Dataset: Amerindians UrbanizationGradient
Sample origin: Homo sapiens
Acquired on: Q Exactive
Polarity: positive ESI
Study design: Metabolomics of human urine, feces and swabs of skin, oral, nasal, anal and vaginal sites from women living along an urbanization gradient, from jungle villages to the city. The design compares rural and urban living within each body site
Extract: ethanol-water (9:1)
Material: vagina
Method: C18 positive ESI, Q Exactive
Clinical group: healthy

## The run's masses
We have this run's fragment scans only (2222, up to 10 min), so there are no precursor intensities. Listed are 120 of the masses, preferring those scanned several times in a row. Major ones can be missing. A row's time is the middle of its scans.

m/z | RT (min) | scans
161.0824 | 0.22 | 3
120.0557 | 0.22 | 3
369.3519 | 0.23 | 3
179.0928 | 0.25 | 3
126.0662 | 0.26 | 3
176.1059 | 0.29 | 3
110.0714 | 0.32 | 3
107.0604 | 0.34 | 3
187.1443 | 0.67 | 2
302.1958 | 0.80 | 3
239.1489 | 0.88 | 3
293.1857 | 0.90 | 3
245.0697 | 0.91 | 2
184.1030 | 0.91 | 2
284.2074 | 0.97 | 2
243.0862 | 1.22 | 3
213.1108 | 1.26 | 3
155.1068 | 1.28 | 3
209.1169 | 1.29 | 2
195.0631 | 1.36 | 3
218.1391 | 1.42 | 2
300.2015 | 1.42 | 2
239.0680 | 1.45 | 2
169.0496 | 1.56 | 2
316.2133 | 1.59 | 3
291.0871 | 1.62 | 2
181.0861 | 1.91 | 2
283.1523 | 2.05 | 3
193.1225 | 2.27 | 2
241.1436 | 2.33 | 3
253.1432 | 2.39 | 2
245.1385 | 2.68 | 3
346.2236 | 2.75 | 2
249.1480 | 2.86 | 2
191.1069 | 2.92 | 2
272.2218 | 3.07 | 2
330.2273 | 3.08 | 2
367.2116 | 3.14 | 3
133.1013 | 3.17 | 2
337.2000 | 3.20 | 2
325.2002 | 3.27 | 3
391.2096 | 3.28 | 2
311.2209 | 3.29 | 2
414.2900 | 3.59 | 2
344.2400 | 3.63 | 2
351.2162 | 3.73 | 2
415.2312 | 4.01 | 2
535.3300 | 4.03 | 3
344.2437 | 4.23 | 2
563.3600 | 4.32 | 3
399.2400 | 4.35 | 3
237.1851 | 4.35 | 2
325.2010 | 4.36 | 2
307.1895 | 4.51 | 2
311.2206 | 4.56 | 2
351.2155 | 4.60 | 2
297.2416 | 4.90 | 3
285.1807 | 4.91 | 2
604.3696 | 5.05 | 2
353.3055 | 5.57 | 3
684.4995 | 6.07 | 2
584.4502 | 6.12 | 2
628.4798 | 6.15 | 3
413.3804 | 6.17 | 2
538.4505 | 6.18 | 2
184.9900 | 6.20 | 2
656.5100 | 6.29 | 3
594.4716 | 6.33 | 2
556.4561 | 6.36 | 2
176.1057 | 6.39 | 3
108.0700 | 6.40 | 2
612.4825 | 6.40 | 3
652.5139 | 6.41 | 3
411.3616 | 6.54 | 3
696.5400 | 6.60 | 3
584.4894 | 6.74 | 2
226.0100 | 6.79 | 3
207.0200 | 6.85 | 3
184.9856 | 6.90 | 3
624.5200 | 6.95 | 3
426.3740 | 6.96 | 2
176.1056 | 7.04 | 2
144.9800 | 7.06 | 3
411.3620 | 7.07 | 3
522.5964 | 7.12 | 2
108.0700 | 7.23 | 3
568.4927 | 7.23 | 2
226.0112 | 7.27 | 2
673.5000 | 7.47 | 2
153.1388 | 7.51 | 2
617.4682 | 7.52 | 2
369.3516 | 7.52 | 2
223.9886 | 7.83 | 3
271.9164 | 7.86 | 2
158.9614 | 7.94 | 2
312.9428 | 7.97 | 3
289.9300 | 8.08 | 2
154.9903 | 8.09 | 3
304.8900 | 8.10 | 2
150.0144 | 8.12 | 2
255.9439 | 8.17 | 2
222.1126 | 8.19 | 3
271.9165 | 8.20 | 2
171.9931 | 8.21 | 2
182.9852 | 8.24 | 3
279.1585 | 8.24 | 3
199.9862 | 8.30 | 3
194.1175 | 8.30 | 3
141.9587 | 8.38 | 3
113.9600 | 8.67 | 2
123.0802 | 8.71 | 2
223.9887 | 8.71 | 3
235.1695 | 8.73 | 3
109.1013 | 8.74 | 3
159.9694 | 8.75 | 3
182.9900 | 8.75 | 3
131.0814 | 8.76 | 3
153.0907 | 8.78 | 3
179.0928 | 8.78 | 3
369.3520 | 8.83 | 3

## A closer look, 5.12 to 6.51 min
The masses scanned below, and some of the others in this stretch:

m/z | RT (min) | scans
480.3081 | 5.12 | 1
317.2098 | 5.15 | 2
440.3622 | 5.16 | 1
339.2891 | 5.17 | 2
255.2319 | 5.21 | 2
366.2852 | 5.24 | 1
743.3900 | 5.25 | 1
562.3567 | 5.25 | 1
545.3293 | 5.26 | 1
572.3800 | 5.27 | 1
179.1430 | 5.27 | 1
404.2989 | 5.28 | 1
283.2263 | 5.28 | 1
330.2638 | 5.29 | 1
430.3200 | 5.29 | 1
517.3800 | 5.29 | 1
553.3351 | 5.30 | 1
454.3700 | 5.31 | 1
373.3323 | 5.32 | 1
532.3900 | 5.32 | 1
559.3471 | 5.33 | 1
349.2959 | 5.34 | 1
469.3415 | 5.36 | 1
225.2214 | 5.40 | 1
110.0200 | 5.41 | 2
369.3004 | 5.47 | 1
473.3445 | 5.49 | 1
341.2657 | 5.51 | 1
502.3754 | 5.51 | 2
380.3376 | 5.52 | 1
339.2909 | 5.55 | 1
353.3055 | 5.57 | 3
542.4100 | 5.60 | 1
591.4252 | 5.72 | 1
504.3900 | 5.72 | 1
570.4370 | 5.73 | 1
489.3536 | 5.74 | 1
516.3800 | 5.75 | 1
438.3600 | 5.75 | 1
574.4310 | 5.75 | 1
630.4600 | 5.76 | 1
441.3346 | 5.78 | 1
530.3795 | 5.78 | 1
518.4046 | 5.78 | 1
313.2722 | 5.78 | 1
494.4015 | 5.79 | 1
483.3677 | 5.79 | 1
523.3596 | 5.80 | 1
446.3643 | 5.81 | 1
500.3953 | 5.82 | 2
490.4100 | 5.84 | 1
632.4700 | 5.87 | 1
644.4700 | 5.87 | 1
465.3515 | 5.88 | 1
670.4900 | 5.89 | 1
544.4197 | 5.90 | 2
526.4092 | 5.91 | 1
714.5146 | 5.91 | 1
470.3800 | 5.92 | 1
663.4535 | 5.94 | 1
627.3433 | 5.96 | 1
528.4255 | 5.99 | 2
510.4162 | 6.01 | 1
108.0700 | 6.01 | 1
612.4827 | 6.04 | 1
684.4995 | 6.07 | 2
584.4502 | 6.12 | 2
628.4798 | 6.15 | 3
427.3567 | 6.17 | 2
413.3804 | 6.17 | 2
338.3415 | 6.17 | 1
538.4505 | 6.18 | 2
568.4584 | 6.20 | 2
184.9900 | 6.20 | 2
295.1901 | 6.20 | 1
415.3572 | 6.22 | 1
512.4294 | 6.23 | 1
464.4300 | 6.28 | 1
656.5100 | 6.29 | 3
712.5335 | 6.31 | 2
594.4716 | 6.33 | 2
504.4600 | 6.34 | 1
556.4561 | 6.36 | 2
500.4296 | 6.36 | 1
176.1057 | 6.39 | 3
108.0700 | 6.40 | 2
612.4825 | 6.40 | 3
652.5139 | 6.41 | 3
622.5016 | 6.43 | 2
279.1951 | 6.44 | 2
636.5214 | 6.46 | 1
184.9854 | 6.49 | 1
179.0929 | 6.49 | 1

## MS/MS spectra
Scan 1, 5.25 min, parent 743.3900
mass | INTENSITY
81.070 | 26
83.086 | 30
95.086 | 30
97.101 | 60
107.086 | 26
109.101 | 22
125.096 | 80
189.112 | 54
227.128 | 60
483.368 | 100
Small ions: 109.101 C8H13+, 107.086 C8H11+, 97.101 C7H13+, 95.086 C7H11+, 83.086 C6H11+, 81.070 C6H9+.

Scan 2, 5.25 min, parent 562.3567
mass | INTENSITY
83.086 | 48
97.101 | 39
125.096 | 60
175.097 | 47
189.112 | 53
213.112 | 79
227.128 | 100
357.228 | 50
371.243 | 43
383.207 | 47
Best ion formula, uncertain: C28H52NO10+.
Peak formulas, by exact mass: m/z 83.086 C6H11+ | m/z 97.101 C7H13+ | m/z 175.097 C8H15O4+ | m/z 189.112 C9H17O4+ | m/z 213.112 C11H17O4+ | m/z 227.128 C12H19O4+ | m/z 357.228 C19H33O6+ | m/z 371.243 C20H35O6+

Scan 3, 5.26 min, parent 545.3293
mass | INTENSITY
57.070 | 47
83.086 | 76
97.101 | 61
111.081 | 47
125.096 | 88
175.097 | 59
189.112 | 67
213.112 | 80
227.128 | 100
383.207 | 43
Best ion formula, uncertain: C28H49O10+.
Peak formulas, by exact mass: m/z 57.070 C4H9+ | m/z 83.086 C6H11+ | m/z 97.101 C7H13+ | m/z 111.081 C7H11O+ | m/z 175.097 C8H15O4+ | m/z 189.112 C9H17O4+ | m/z 213.112 C11H17O4+ | m/z 227.128 C12H19O4+ | m/z 383.207 C20H31O7+

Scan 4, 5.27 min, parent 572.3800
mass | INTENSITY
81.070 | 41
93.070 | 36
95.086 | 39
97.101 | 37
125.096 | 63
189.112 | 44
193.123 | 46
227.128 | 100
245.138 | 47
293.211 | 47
Likely formula C30H50O9 ([M+NH4]+, ion C30H54NO9+). A better scan would help confirm this. Estimated probability 0.76.
Peak formulas, by exact mass: m/z 81.070 C6H9+ | m/z 93.070 C7H9+ | m/z 95.086 C7H11+ | m/z 97.101 C7H13+ | m/z 189.112 C9H17O4+ | m/z 193.123 C12H17O2+ | m/z 227.128 C12H19O4+ | m/z 245.138 C12H21O5+ | m/z 293.211 C18H29O3+

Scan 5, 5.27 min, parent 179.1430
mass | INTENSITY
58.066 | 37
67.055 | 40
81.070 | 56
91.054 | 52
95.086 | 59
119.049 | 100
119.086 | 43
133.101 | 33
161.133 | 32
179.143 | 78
Composition C12H19O+; not identified further. Estimated probability 1.00.
Peak formulas, by exact mass: m/z 67.055 C5H7+ | m/z 81.070 C6H9+ | m/z 91.054 C7H7+ | m/z 95.086 C7H11+ | m/z 119.086 C9H11+ | m/z 161.133 C12H17+ | m/z 179.143 C12H19O+ (precursor)

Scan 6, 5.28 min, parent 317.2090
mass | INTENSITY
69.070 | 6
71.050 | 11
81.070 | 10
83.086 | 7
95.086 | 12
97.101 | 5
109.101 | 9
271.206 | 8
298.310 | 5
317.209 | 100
Likely formula C20H28O3 ([M+H]+, ion C20H29O3+). A better scan would help confirm this. Estimated probability 0.79.
Peak formulas, by exact mass: m/z 69.070 C5H9+ | m/z 71.050 C4H7O+ | m/z 81.070 C6H9+ | m/z 83.086 C6H11+ | m/z 95.086 C7H11+ | m/z 97.101 C7H13+ | m/z 109.101 C8H13+ | m/z 271.206 C19H27O+ | m/z 317.209 C20H29O3+ (precursor)
Ranked candidates for C20H28O3 [M+H]+: hydroxyretinoate, CC(C=CC1=C(C)C(O)CCC1(C)C)=CC=CC(C)=CC(=O)O: 0.24 | CC(C)(O)c1ccc2c(c1)CCC1C(C)(C(=O)O)CCCC21C: 0.05 | CC1(C)C(O)CCC2(C)C(OC(=O)c3ccccc3)CCCC12: 0.03 | something else: 0.68

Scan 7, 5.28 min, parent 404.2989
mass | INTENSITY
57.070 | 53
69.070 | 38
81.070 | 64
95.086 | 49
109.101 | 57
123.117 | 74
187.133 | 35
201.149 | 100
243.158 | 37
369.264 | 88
Best ion formula, uncertain: C21H42NO6+.
Peak formulas, by exact mass: m/z 57.070 C4H9+ | m/z 69.070 C5H9+ | m/z 81.070 C6H9+ | m/z 95.086 C7H11+ | m/z 109.101 C8H13+ | m/z 123.117 C9H15+ | m/z 187.133 C10H19O3+ | m/z 201.149 C11H21O3+ | m/z 243.158 C13H23O4+ | m/z 369.264 C21H37O5+

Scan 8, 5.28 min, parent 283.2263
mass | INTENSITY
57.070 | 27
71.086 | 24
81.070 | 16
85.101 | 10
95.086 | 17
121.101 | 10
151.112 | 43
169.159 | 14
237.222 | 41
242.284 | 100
Composition C17H31O3+; not identified further. Estimated probability 0.98.
Peak formulas, by exact mass: m/z 57.070 C4H9+ | m/z 71.086 C5H11+ | m/z 81.070 C6H9+ | m/z 85.101 C6H13+ | m/z 95.086 C7H11+ | m/z 151.112 C10H15O+ | m/z 169.159 C11H21O+ | m/z 237.222 C16H29O+

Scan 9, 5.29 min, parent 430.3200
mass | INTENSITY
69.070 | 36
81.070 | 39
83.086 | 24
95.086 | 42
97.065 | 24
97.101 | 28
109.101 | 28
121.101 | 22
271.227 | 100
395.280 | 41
Likely formula C23H40O6 ([M+NH4]+, ion C23H44NO6+). Estimated probability 0.87.
Peak formulas, by exact mass: m/z 69.070 C5H9+ | m/z 81.070 C6H9+ | m/z 83.086 C6H11+ | m/z 95.086 C7H11+ | m/z 97.065 C6H9O+ | m/z 97.101 C7H13+ | m/z 109.101 C8H13+ | m/z 271.227 C16H31O3+ | m/z 395.280 C23H39O5+

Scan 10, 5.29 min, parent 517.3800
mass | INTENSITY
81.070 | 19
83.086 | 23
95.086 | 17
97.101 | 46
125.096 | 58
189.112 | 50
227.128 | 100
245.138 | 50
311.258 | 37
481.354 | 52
Small ions: 97.101 C7H13+, 95.086 C7H11+, 83.086 C6H11+, 81.070 C6H9+.

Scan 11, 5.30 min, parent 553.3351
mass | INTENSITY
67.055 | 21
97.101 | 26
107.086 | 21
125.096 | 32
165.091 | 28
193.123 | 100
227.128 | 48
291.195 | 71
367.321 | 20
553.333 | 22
Best ion formula, uncertain: C28H50NaO9+.
Peak formulas, by exact mass: m/z 67.055 C5H7+ | m/z 97.101 C7H13+ | m/z 107.086 C8H11+ | m/z 165.091 C10H13O2+ | m/z 193.123 C12H17O2+ | m/z 227.128 C12H19O4+ | m/z 553.333 C28H50NaO9+ (precursor)

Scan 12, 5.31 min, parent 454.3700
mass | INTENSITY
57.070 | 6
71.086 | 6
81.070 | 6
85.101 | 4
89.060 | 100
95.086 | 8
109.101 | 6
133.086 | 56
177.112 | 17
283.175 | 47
[M+NH4]+ of C23H48O7; a weak lead is CCCCCCCCCCCOCCOCCOCCOCCOCCOCCO or something close to it. Estimated probability 0.62.
Peak formulas, by exact mass: m/z 57.070 C4H9+ | m/z 71.086 C5H11+ | m/z 81.070 C6H9+ | m/z 85.101 C6H13+ | m/z 89.060 C4H9O2+ | m/z 95.086 C7H11+ | m/z 109.101 C8H13+ | m/z 177.112 C8H17O4+ | m/z 283.175 C12H27O7+

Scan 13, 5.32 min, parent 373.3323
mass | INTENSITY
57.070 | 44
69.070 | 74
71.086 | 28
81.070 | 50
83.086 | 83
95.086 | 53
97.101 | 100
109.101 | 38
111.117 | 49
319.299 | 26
[M+H]+ of C22H44O4; a weak lead is 11,14-dihydroxydocosanoic acid, CCCCCCCCC(O)CCC(O)CCCCCCCCCC(=O)O or something close to it. Estimated probability 0.51. Class: Fatty Acyls.
Peak formulas, by exact mass: m/z 57.070 C4H9+ | m/z 69.070 C5H9+ | m/z 71.086 C5H11+ | m/z 81.070 C6H9+ | m/z 83.086 C6H11+ | m/z 95.086 C7H11+ | m/z 97.101 C7H13+ | m/z 109.101 C8H13+ | m/z 111.117 C8H15+ | m/z 319.299 C22H39O+

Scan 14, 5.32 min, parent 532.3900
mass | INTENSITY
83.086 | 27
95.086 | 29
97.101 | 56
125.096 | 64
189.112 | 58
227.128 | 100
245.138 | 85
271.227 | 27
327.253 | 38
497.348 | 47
Small ions: 97.101 C7H13+, 95.086 C7H11+, 83.086 C6H11+.

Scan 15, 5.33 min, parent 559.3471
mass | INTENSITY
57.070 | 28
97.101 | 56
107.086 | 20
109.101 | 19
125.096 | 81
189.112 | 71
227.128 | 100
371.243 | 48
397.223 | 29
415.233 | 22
Best ion formula, uncertain: C29H51O10+.
Peak formulas, by exact mass: m/z 57.070 C4H9+ | m/z 97.101 C7H13+ | m/z 107.086 C8H11+ | m/z 109.101 C8H13+ | m/z 189.112 C9H17O4+ | m/z 227.128 C12H19O4+ | m/z 371.243 C20H35O6+ | m/z 397.223 C21H33O7+ | m/z 415.233 C21H35O8+

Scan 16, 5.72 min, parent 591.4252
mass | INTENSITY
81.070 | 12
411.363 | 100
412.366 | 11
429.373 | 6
[M+H]+ of C35H58O7; a weak lead is CCC(CCC(C)C1CCC2C3C(=O)C=C4CC(OC5OC(CO)C(O)C(O)C5O)CCC4(C)C3CCC12C)C(C)C or something close to it. Estimated probability 0.67.
Peak formulas, by exact mass: m/z 81.070 C6H9+ | m/z 411.363 C29H47O+ | m/z 429.373 C29H49O2+

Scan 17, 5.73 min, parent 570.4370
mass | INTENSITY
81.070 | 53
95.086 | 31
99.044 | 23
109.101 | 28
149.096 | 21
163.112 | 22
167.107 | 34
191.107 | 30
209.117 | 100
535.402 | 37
Best ion formula, uncertain: C32H60NO7+. Another ion of the same compound would help confirm this. Estimated probability 0.60.
Peak formulas, by exact mass: m/z 81.070 C6H9+ | m/z 95.086 C7H11+ | m/z 99.044 C5H7O2+ | m/z 109.101 C8H13+ | m/z 149.096 C10H13O+ | m/z 163.112 C11H15O+ | m/z 167.107 C10H15O2+ | m/z 191.107 C12H15O2+ | m/z 209.117 C12H17O3+ | m/z 535.402 C32H55O6+

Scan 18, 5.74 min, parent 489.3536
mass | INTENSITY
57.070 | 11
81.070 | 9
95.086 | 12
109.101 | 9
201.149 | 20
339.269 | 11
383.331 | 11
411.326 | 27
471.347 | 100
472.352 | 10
Best ion formula, uncertain: C30H49O5+. Estimated probability 0.59.
Peak formulas, by exact mass: m/z 57.070 C4H9+ | m/z 81.070 C6H9+ | m/z 95.086 C7H11+ | m/z 109.101 C8H13+ | m/z 201.149 C11H21O3+ | m/z 339.269 C24H35O+ | m/z 383.331 C27H43O+ | m/z 411.326 C28H43O2+ | m/z 471.347 C30H47O4+

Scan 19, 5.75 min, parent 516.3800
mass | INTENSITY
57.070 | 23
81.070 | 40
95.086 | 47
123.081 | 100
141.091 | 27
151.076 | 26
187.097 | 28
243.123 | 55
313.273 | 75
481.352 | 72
Small ions: 95.086 C7H11+, 81.070 C6H9+, 57.070 C4H9+.

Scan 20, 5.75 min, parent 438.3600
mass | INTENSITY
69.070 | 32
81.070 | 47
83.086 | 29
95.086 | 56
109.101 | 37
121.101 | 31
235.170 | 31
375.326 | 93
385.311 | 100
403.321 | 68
Likely formula C26H44O4 ([M+NH4]+, ion C26H48NO4+). A better scan would help confirm this. Estimated probability 0.88.
Peak formulas, by exact mass: m/z 69.070 C5H9+ | m/z 81.070 C6H9+ | m/z 83.086 C6H11+ | m/z 95.086 C7H11+ | m/z 109.101 C8H13+ | m/z 235.170 C15H23O2+ | m/z 375.326 C25H43O2+ | m/z 385.311 C26H41O2+ | m/z 403.321 C26H43O3+

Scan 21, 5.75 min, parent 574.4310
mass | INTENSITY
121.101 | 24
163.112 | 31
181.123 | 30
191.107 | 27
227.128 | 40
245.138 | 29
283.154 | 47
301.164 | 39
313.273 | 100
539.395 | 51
Best ion formula, uncertain: C31H60NO8+.
Peak formulas, by exact mass: m/z 163.112 C11H15O+ | m/z 181.123 C11H17O2+ | m/z 191.107 C12H15O2+ | m/z 227.128 C12H19O4+ | m/z 245.138 C12H21O5+ | m/z 283.154 C15H23O5+ | m/z 301.164 C15H25O6+ | m/z 313.273 C19H37O3+ | m/z 539.395 C31H55O7+

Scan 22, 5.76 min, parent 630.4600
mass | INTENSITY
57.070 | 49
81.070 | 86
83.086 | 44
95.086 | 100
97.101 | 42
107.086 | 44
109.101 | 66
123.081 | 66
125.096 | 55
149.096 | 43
Small ions: 109.101 C8H13+, 107.086 C8H11+, 97.101 C7H13+, 95.086 C7H11+, 83.086 C6H11+, 81.070 C6H9+, 57.070 C4H9+. Ranked ion formulas (unconfirmed): C34H64NO9+, score 0.22.

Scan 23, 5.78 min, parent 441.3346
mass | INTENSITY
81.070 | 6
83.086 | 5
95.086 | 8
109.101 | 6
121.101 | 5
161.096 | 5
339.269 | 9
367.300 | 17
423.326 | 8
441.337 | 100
Composition C29H45O3+; not identified further. Estimated probability 0.93. Class: Prenol lipids. A better scan would help confirm this.
Peak formulas, by exact mass: m/z 81.070 C6H9+ | m/z 83.086 C6H11+ | m/z 95.086 C7H11+ | m/z 109.101 C8H13+ | m/z 161.096 C11H13O+ | m/z 339.269 C24H35O+ | m/z 367.300 C26H39O+ | m/z 423.326 C29H43O2+ | m/z 441.337 C29H45O3+ (precursor)

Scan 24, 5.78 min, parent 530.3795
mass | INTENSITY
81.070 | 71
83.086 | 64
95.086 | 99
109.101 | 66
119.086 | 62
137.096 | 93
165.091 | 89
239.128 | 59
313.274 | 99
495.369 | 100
Best ion formula, uncertain: C30H53NNaO5+. Another ion of the same compound would help confirm this. Estimated probability 0.82.
Peak formulas, by exact mass: m/z 81.070 C6H9+ | m/z 83.086 C6H11+ | m/z 95.086 C7H11+ | m/z 109.101 C8H13+ | m/z 119.086 C9H11+ | m/z 137.096 C9H13O+ | m/z 165.091 C10H13O2+ | m/z 239.128 C13H19O4+ | m/z 313.274 C19H37O3+

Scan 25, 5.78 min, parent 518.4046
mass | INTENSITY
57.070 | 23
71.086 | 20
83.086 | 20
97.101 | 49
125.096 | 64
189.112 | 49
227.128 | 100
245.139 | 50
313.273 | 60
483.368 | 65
Best ion formula, uncertain: C28H56NO7+.
Peak formulas, by exact mass: m/z 57.070 C4H9+ | m/z 71.086 C5H11+ | m/z 83.086 C6H11+ | m/z 97.101 C7H13+ | m/z 189.112 C9H17O4+ | m/z 227.128 C12H19O4+ | m/z 245.139 C12H21O5+ | m/z 313.273 C19H37O3+ | m/z 483.368 C28H51O6+

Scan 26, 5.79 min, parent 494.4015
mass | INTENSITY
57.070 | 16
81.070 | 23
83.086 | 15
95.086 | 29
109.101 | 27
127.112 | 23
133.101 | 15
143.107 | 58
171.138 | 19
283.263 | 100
Best ion formula, uncertain: C26H56NO7+. Estimated probability 0.81.
Peak formulas, by exact mass: m/z 57.070 C4H9+ | m/z 81.070 C6H9+ | m/z 83.086 C6H11+ | m/z 95.086 C7H11+ | m/z 109.101 C8H13+ | m/z 127.112 C8H15O+ | m/z 143.107 C8H15O2+ | m/z 171.138 C10H19O2+

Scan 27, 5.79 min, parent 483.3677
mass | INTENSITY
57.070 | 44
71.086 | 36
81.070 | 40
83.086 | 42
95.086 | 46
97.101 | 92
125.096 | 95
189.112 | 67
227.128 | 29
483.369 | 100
Best ion formula, uncertain: C28H51O6+. Possibly formed in the source. Estimated probability 0.85.
Peak formulas, by exact mass: m/z 57.070 C4H9+ | m/z 71.086 C5H11+ | m/z 81.070 C6H9+ | m/z 83.086 C6H11+ | m/z 95.086 C7H11+ | m/z 97.101 C7H13+ | m/z 189.112 C9H17O4+ | m/z 227.128 C12H19O4+ | m/z 483.369 C28H51O6+ (precursor)

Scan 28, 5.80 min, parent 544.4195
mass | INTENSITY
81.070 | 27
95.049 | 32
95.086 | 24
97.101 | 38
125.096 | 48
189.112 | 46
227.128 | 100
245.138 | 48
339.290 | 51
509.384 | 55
Best ion formula, uncertain: C30H58NO7+.
Peak formulas, by exact mass: m/z 81.070 C6H9+ | m/z 95.049 C6H7O+ | m/z 95.086 C7H11+ | m/z 97.101 C7H13+ | m/z 189.112 C9H17O4+ | m/z 227.128 C12H19O4+ | m/z 245.138 C12H21O5+ | m/z 339.290 C21H39O3+ | m/z 509.384 C30H53O6+

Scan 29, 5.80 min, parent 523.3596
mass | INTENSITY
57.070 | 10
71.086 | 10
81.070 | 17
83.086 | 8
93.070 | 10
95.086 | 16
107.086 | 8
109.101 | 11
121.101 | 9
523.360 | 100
Best ion formula, uncertain: C28H52NaO7+.
Peak formulas, by exact mass: m/z 57.070 C4H9+ | m/z 71.086 C5H11+ | m/z 81.070 C6H9+ | m/z 83.086 C6H11+ | m/z 93.070 C7H9+ | m/z 95.086 C7H11+ | m/z 107.086 C8H11+ | m/z 109.101 C8H13+ | m/z 523.360 C28H52NaO7+ (precursor)

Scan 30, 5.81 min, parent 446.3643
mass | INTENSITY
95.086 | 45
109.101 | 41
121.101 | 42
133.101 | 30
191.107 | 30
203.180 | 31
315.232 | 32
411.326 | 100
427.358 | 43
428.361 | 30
Precursor loses H2O + NH3 to 411.326. Small ions: 109.101 C8H13+, 95.086 C7H11+.

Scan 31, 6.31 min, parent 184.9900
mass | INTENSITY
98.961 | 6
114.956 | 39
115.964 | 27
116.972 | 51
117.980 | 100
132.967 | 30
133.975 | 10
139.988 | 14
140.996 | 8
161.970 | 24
Likely inorganic or metal-containing ion. Estimated probability 0.80.

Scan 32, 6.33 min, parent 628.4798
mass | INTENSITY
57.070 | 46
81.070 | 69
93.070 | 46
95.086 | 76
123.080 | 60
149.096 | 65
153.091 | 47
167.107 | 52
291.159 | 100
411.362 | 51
Best ion formula, uncertain: C35H66NO8+. Estimated probability 0.64.
Peak formulas, by exact mass: m/z 57.070 C4H9+ | m/z 81.070 C6H9+ | m/z 93.070 C7H9+ | m/z 95.086 C7H11+ | m/z 149.096 C10H13O+ | m/z 153.091 C9H13O2+ | m/z 167.107 C10H15O2+ | m/z 291.159 C17H23O4+

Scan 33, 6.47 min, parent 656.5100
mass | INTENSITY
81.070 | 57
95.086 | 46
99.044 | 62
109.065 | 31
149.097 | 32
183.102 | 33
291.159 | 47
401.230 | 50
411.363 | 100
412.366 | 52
Composition C37H70NO8+; not identified further. Estimated probability 0.95. Class: Fatty Acyls. A better scan would help confirm this.
Peak formulas, by exact mass: m/z 81.070 C6H9+ | m/z 95.086 C7H11+ | m/z 99.044 C5H7O2+ | m/z 109.065 C7H9O+ | m/z 149.097 C10H13O+ | m/z 183.102 C10H15O3+ | m/z 291.159 C17H23O4+

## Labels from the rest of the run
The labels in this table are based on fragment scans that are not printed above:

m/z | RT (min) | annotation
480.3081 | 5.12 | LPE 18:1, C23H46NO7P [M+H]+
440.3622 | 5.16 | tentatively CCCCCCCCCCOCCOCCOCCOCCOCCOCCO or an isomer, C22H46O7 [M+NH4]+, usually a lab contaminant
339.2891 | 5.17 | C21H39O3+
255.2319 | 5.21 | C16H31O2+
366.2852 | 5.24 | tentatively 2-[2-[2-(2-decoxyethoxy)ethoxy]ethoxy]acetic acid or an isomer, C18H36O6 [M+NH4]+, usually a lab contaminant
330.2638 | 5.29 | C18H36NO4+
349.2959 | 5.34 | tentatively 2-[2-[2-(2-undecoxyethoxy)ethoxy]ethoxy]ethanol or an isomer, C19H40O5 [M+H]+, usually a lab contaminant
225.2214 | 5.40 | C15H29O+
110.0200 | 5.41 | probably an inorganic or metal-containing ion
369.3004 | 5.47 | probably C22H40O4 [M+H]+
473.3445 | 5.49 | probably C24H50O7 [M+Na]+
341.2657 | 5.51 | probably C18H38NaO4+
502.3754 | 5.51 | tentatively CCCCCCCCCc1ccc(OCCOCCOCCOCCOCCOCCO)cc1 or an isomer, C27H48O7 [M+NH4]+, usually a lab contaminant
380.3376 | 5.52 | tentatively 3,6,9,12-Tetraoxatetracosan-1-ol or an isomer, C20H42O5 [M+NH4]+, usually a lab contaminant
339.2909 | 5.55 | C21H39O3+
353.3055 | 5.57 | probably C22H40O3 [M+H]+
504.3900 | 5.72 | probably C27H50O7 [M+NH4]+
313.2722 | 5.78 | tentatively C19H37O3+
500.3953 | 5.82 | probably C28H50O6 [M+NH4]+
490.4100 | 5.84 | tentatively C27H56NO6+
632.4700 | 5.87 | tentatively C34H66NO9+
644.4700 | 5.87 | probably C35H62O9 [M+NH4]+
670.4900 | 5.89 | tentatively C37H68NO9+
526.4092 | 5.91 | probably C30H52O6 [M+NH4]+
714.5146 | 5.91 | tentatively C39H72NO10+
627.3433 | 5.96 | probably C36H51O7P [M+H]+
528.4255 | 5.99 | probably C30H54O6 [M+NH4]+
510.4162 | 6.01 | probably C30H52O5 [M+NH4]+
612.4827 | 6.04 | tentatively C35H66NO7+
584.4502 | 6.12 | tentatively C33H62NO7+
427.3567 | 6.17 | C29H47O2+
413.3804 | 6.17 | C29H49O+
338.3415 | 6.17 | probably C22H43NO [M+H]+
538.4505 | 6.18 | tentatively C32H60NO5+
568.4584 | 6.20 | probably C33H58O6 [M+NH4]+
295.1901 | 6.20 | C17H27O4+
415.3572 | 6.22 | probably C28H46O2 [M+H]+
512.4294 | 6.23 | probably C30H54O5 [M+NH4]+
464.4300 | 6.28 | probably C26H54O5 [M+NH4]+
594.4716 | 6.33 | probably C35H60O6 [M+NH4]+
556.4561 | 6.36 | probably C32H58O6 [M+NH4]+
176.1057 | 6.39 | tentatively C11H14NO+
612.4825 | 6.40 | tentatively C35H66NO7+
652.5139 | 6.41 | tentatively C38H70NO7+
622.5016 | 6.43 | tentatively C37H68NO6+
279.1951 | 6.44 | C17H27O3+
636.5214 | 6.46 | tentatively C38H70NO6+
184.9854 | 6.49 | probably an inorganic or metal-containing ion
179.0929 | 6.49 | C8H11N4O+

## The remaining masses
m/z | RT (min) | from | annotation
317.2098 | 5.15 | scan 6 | probably C20H28O3 [M+H]+
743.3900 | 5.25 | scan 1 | unknown
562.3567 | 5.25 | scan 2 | tentatively C28H52NO10+
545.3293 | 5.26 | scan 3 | tentatively C28H49O10+
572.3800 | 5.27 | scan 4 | probably C30H50O9 [M+NH4]+
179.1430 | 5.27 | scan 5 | C12H19O+
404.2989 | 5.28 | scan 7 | tentatively C21H42NO6+
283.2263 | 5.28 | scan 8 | C17H31O3+
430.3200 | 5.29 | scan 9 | probably C23H40O6 [M+NH4]+
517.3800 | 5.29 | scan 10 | unknown
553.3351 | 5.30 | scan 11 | tentatively C28H50NaO9+
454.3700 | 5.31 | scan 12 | tentatively CCCCCCCCCCCOCCOCCOCCOCCOCCOCCO or an isomer, C23H48O7 [M+NH4]+, usually a lab contaminant
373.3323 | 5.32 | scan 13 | tentatively 11,14-dihydroxydocosanoic acid or an isomer, C22H44O4 [M+H]+
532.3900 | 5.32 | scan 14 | unknown
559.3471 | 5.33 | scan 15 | tentatively C29H51O10+
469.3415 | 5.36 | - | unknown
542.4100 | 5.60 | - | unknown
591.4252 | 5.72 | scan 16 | tentatively CCC(CCC(C)C1CCC2C3C(=O)C=C4CC(OC5OC(CO)C(O)C(O)C5O)CCC4(C)C3CCC12C)C(C)C or an isomer, C35H58O7 [M+H]+
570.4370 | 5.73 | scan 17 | tentatively C32H60NO7+
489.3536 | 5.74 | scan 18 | tentatively C30H49O5+
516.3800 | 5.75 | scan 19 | unknown
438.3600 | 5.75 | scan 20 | probably C26H44O4 [M+NH4]+
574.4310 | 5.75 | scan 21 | tentatively C31H60NO8+
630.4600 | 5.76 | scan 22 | unknown
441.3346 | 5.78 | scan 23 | probably C29H45O3+
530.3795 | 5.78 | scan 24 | tentatively C30H53NNaO5+
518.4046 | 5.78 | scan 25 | tentatively C28H56NO7+
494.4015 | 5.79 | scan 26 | tentatively C26H56NO7+
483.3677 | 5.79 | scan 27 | tentatively C28H51O6+
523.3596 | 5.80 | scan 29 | tentatively C28H52NaO7+
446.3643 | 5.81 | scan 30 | unknown
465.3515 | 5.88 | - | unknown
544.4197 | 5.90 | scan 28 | tentatively C30H58NO7+
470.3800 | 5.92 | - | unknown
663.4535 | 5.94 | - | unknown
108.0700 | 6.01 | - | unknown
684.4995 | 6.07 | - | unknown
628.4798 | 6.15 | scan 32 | tentatively C35H66NO8+
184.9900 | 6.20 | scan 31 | probably an inorganic or metal-containing ion
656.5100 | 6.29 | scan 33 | probably C37H70NO8+
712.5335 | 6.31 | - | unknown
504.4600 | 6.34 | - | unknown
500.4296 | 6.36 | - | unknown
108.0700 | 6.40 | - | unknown